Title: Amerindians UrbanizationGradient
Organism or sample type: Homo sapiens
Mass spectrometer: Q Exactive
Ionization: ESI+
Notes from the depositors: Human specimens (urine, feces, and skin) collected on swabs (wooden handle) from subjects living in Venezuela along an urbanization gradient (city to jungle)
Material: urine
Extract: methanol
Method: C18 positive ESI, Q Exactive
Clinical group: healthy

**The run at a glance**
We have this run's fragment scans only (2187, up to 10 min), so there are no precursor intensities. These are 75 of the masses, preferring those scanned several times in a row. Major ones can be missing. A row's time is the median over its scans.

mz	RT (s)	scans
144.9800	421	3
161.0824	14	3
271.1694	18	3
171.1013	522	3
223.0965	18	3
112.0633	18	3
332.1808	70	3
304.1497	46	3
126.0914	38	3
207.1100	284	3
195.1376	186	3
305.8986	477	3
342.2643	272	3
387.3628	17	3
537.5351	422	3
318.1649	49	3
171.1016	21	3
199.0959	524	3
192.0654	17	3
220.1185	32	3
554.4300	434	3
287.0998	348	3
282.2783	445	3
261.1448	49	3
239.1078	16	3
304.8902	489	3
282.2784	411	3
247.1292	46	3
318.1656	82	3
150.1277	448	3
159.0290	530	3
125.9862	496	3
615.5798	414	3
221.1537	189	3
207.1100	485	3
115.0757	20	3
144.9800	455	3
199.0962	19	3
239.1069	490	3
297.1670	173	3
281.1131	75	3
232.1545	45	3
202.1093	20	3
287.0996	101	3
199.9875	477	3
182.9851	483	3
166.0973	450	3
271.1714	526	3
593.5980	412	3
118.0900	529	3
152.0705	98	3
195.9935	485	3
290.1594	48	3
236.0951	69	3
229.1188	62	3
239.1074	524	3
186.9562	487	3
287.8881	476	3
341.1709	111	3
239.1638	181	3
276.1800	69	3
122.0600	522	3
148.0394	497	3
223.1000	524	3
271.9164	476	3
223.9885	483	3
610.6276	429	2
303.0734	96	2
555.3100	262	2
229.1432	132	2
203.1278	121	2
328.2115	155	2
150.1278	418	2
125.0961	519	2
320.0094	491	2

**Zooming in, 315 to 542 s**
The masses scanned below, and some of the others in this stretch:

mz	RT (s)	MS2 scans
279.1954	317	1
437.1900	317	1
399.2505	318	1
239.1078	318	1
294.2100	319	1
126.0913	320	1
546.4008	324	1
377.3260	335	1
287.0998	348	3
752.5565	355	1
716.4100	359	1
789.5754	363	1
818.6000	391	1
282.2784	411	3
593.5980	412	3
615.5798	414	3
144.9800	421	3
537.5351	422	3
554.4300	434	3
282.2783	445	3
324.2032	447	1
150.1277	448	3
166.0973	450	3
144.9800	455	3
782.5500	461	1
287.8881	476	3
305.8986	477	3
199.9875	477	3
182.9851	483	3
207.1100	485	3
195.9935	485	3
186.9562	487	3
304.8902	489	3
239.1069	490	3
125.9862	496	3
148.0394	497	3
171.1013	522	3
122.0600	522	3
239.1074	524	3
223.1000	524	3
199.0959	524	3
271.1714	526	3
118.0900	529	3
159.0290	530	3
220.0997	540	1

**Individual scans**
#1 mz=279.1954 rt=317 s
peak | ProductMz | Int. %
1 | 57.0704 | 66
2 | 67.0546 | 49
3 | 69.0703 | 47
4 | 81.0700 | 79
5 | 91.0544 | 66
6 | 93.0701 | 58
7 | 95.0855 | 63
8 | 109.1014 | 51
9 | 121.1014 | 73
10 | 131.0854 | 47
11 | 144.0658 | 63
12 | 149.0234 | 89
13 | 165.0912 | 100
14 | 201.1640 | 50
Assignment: The ion is C17H27O3+. Confidence 0.97.
Peak assignments: m/z 57.0704 C4H9+ | m/z 67.0546 C5H7+ | m/z 69.0703 C5H9+ | m/z 81.0700 C6H9+ | m/z 91.0544 C7H7+ | m/z 93.0701 C7H9+ | m/z 95.0855 C7H11+ | m/z 109.1014 C8H13+ | m/z 121.1014 C9H13+ | m/z 131.0854 C10H11+ | m/z 165.0912 C10H13O2+ | m/z 201.1640 C15H21+ (loss of C2H6O3)
Structure candidates for C17H26O3 [M+H]+, most likely first: (3,5-ditert-butyl-4-hydroxyphenyl)methyl acetate, CC(=O)OCc1cc(C(C)(C)C)c(O)c(C(C)(C)C)c1 7% | other 93%

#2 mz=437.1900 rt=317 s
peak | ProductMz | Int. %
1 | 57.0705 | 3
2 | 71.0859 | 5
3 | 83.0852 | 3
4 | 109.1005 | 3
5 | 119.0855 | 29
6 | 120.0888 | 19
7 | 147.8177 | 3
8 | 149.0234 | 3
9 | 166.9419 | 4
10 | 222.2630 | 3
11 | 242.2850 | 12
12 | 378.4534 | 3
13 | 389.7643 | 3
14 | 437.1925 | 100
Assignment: Fragments with one fitting formula: 119.0855 C9H11+, 109.1005 C8H13+, 83.0852 C6H11+, 71.0859 C5H11+, 57.0705 C4H9+. Formula: undetermined. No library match.

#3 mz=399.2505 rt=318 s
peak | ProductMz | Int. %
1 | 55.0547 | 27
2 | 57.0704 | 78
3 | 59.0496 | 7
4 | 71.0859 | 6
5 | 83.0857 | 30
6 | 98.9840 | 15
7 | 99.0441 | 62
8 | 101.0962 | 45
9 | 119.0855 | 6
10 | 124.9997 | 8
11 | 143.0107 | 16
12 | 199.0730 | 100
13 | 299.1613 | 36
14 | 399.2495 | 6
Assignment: C18H39O7P, seen as [M+H]+; assigned to Tri(butoxyethyl)phosphate, CCCCOCCOP(=O)(OCCOCCCC)OCCOCCCC. Confidence 0.95. Class: Organic phosphoric acids and derivatives.
Peak assignments: m/z 55.0547 C4H7+ | m/z 57.0704 C4H9+ (piece *CCCC) | m/z 59.0496 C3H7O+ | m/z 71.0859 C5H11+ | m/z 83.0857 C6H11+ | m/z 98.9840 H4O4P+ | m/z 99.0441 C5H7O2+ | m/z 101.0962 C6H13O+ (piece *CCOCCCC) | m/z 119.0855 C9H11+ | m/z 124.9997 C2H6O4P+ | m/z 143.0107 C2H8O5P+ | m/z 199.0730 C6H16O5P+ | m/z 299.1613 C12H28O6P+ (piece *OP(=O)(OCCOCCCC)OCCOCCCC) | m/z 399.2495 precursor
Structure candidates for C18H39O7P [M+H]+, most likely first: Tri(butoxyethyl)phosphate, CCCCOCCOP(=O)(OCCOCCCC)OCCOCCCC 95% | other 5%

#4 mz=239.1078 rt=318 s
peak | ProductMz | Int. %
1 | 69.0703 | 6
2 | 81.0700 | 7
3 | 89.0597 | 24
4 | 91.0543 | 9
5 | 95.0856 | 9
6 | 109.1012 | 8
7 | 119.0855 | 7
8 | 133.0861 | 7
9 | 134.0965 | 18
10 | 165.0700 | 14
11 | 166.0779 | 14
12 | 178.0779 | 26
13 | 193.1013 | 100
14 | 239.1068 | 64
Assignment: Likely formula C16H14O2 ([M+H]+, ion C16H15O2+). Confidence 0.76.
Peak assignments: m/z 69.0703 C5H9+ | m/z 81.0700 C6H9+ | m/z 91.0543 C7H7+ | m/z 119.0855 C9H11+ | m/z 165.0700 C13H9+ (loss of C3H6O2) | m/z 166.0779 C13H10+• | m/z 178.0779 C14H10+• | m/z 193.1013 C15H13+ (loss of CH2O2) | m/z 239.1068 precursor
Structure candidates, most likely first: Cicloprofen, CC(C(=O)O)c1ccc2c(c1)Cc1ccccc1-2 as [M+H]+ 13% | 2-[4-[hydroxy(phenyl)methyl]phenyl]propanoic acid, CC(C(=O)O)c1ccc(C(O)c2ccccc2)cc1 as [M+H-H2O]+ 5% | other 82%

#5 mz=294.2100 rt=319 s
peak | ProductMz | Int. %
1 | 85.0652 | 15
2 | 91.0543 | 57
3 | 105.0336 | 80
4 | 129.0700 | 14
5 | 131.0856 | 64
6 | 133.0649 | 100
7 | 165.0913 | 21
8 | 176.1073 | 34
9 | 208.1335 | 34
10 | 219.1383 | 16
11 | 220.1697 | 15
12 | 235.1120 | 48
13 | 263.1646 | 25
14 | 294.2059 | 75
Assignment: Fragments with one fitting formula: 91.0543 C7H7+, 85.0652 C5H9O+. Often a marker: 91.0543 (benzyl or tropylium); isomers are possible. Formula: undetermined. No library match.

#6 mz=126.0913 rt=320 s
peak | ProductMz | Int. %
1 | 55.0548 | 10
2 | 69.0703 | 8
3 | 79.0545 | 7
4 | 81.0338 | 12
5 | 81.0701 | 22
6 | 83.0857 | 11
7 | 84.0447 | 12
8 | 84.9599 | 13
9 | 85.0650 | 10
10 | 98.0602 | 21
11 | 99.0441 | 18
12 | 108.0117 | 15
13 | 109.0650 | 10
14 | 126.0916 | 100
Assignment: The ion is C7H12NO+. Confidence 0.92.
Peak assignments: m/z 55.0548 C4H7+ (loss of C3H5NO) | m/z 69.0703 C5H9+ (loss of C2H3NO) | m/z 79.0545 C6H7+ (loss of CH5NO) | m/z 81.0338 C5H5O+ (loss of C2H7N) | m/z 81.0701 C6H9+ (loss of CH3NO) | m/z 83.0857 C6H11+ (loss of HNCO) | m/z 84.0447 C4H6NO+ (loss of C3H6) | m/z 85.0650 C5H9O+ (loss of C2H3N) | m/z 98.0602 C5H8NO+ (loss of C2H4) | m/z 109.0650 C7H9O+ (loss of NH3) | m/z 126.0916 precursor

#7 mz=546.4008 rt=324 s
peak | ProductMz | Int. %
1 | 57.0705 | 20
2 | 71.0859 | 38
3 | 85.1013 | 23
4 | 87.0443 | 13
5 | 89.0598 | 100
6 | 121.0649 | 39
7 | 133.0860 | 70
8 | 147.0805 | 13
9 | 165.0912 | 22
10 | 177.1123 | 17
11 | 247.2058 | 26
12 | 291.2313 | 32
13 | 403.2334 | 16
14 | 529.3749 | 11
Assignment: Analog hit: Nonoxynol-9 | CCCCCCCCCc1ccc(OCCOCCOCCOCCOCCOCCOCCOCCOCCO)cc1 | [M+NH4]+ | delta -88.0524 | -C4H8O2. That gives C29H52O8 ([M+NH4]+).
Peak assignments: m/z 57.0705 C4H9+ | m/z 71.0859 C5H11+ | m/z 85.1013 C6H13+ | m/z 87.0443 C4H7O2+ | m/z 121.0649 C8H9O+ | m/z 147.0805 C10H11O+ | m/z 165.0912 C10H13O2+ | m/z 247.2058 C17H27O+ | m/z 291.2313 C19H31O2+ | m/z 403.2334 C20H35O8+ | m/z 529.3749 C29H53O8+ (loss of NH3)

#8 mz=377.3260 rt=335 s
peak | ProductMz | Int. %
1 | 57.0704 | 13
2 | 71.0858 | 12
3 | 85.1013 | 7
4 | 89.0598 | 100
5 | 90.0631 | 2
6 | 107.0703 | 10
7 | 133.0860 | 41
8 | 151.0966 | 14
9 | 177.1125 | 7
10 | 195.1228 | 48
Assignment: The ion is C21H45O5+. Confidence 1.00. Class: Organooxygen compounds.
Peak assignments: m/z 57.0704 C4H9+ | m/z 71.0858 C5H11+ | m/z 85.1013 C6H13+ | m/z 107.0703 C4H11O3+ | m/z 151.0966 C6H15O4+ | m/z 195.1228 C8H19O5+

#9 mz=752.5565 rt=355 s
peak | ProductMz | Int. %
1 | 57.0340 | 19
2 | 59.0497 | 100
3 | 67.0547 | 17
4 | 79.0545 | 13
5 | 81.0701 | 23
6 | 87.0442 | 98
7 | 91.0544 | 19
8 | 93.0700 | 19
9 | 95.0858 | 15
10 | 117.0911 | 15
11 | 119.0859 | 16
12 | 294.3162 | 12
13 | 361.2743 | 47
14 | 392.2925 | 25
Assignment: The ion is C43H79NO7P+. Confidence 0.93. Class: Glycerophospholipids.
Peak assignments: m/z 57.0340 C3H5O+ | m/z 59.0497 C3H7O+ | m/z 67.0547 C5H7+ | m/z 79.0545 C6H7+ | m/z 81.0701 C6H9+ | m/z 87.0442 C4H7O2+ | m/z 91.0544 C7H7+ | m/z 93.0700 C7H9+ | m/z 95.0858 C7H11+ | m/z 117.0911 C6H13O2+ | m/z 119.0859 C9H11+ | m/z 294.3162 C20H40N+ | m/z 361.2743 C23H37O3+ | m/z 392.2925 C20H43NO4P+

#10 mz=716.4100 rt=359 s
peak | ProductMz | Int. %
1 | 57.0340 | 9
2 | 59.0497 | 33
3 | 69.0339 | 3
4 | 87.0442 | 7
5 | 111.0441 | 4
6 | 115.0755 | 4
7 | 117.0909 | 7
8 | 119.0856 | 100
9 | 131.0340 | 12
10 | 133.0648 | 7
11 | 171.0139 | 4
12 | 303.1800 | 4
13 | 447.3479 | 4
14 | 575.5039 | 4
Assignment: Fragments with one fitting formula: 119.0856 C9H11+, 87.0442 C4H7O2+, 59.0497 C3H7O+, 57.0340 C3H5O+. Formula: undetermined. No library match.

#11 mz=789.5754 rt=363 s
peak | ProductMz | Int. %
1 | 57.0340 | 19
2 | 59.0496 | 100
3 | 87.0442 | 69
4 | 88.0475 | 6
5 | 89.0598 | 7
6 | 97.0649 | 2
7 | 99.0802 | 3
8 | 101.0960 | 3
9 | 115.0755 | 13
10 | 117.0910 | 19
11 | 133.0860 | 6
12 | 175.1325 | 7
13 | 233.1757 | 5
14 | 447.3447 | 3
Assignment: Fragments with one fitting formula: 133.0860 C6H13O3+, 115.0755 C6H11O2+, 89.0598 C4H9O2+, 87.0442 C4H7O2+, 59.0496 C3H7O+, 57.0340 C3H5O+. Formula: undetermined. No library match.

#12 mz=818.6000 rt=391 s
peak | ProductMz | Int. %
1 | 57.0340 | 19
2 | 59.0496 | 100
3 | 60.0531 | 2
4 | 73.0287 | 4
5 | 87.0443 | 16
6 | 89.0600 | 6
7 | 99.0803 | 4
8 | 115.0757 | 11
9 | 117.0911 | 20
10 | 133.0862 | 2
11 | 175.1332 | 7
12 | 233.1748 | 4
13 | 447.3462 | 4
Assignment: Fragments with one fitting formula: 117.0911 C6H13O2+, 115.0757 C6H11O2+, 89.0600 C4H9O2+, 87.0443 C4H7O2+, 59.0496 C3H7O+, 57.0340 C3H5O+. Formula: undetermined. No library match.

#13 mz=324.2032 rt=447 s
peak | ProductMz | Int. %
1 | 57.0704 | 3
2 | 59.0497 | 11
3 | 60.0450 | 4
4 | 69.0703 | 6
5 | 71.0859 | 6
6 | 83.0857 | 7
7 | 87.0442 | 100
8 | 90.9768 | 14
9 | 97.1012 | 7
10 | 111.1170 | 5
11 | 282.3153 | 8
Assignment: Likely formula C14H26O7 ([M+NH4]+, ion C14H30NO7+). Confidence 0.73.
Peak assignments: m/z 59.0497 C3H7O+ | m/z 69.0703 C5H9+ | m/z 71.0859 C5H11+ | m/z 83.0857 C6H11+ | m/z 87.0442 C4H7O2+ | m/z 97.1012 C7H13+ | m/z 111.1170 C8H15+

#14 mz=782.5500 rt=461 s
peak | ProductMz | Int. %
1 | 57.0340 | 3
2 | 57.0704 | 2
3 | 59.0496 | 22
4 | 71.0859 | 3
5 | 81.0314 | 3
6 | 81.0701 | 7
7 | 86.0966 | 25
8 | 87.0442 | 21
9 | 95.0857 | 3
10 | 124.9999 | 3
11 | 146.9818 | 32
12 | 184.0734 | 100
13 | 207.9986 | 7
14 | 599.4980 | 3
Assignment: Fragments with one fitting formula: 87.0442 C4H7O2+, 86.0966 C5H12N+, 81.0701 C6H9+, 59.0496 C3H7O+. Formula: undetermined. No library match.

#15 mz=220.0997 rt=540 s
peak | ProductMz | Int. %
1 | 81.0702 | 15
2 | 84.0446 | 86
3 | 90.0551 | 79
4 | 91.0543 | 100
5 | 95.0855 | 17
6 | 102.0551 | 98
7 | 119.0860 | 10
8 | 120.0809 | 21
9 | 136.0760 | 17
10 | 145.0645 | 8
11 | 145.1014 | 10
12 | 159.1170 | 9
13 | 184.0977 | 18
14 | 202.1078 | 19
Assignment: Best formula C9H17NO3S as [M+H]+; not identified further.
Peak assignments: m/z 81.0702 C6H9+ | m/z 84.0446 C4H6NO+ | m/z 90.0551 C3H8NO2+ | m/z 91.0543 C7H7+ | m/z 95.0855 C7H11+ | m/z 102.0551 C4H8NO2+ | m/z 119.0860 C9H11+ | m/z 120.0809 C8H10N+ | m/z 136.0760 C8H10NO+ | m/z 184.0977 C9H14NO3+

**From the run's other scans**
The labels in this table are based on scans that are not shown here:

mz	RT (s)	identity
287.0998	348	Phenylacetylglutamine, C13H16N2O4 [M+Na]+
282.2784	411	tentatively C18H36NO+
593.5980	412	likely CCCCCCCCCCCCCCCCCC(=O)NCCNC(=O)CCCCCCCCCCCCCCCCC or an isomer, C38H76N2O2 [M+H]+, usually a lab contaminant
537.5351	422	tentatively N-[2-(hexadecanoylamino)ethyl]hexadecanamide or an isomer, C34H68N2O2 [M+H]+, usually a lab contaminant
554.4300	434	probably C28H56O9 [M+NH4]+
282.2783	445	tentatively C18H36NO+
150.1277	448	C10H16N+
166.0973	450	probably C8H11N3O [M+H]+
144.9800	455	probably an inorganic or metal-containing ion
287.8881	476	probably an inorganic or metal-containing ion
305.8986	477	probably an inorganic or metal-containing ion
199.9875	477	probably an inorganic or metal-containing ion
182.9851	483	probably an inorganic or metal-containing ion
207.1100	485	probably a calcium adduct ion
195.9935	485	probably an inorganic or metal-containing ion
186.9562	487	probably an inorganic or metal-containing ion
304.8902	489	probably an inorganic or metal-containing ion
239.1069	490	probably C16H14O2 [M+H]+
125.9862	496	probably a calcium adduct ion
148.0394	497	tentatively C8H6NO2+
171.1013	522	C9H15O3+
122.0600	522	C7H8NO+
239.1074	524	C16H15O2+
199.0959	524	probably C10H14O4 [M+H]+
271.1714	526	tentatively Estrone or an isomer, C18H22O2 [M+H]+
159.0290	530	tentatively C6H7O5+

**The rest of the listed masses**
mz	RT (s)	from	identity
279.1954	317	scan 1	C17H27O3+
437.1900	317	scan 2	no label
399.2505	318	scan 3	Tri(butoxyethyl)phosphate, C18H39O7P [M+H]+, usually a lab contaminant
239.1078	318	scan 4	probably C16H14O2 [M+H]+
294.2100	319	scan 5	no label
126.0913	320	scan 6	C7H12NO+
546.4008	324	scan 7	probably C29H52O8 [M+NH4]+, in a PEG-type series, so probably a contaminant
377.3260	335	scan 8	C21H45O5+
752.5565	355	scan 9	C43H79NO7P+
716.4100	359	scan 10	no label
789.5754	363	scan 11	no label
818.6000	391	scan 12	no label
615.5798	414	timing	probably [M+Na]+ of the molecule that gives 593.5980 (C38H76N2O2), usually a lab contaminant
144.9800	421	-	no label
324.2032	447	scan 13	probably C14H26O7 [M+NH4]+
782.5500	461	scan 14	no label
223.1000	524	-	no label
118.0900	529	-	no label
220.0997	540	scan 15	probably C9H17NO3S [M+H]+

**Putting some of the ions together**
- At 412 s, 2 masses probably come from one molecule, likely CCCCCCCCCCCCCCCCCC(=O)NCCNC(=O)CCCCCCCCCCCCCCCCC or an isomer (C38H76N2O2), usually a lab contaminant: 593.5980 [M+H]+ and 615.5798 [M+Na]+.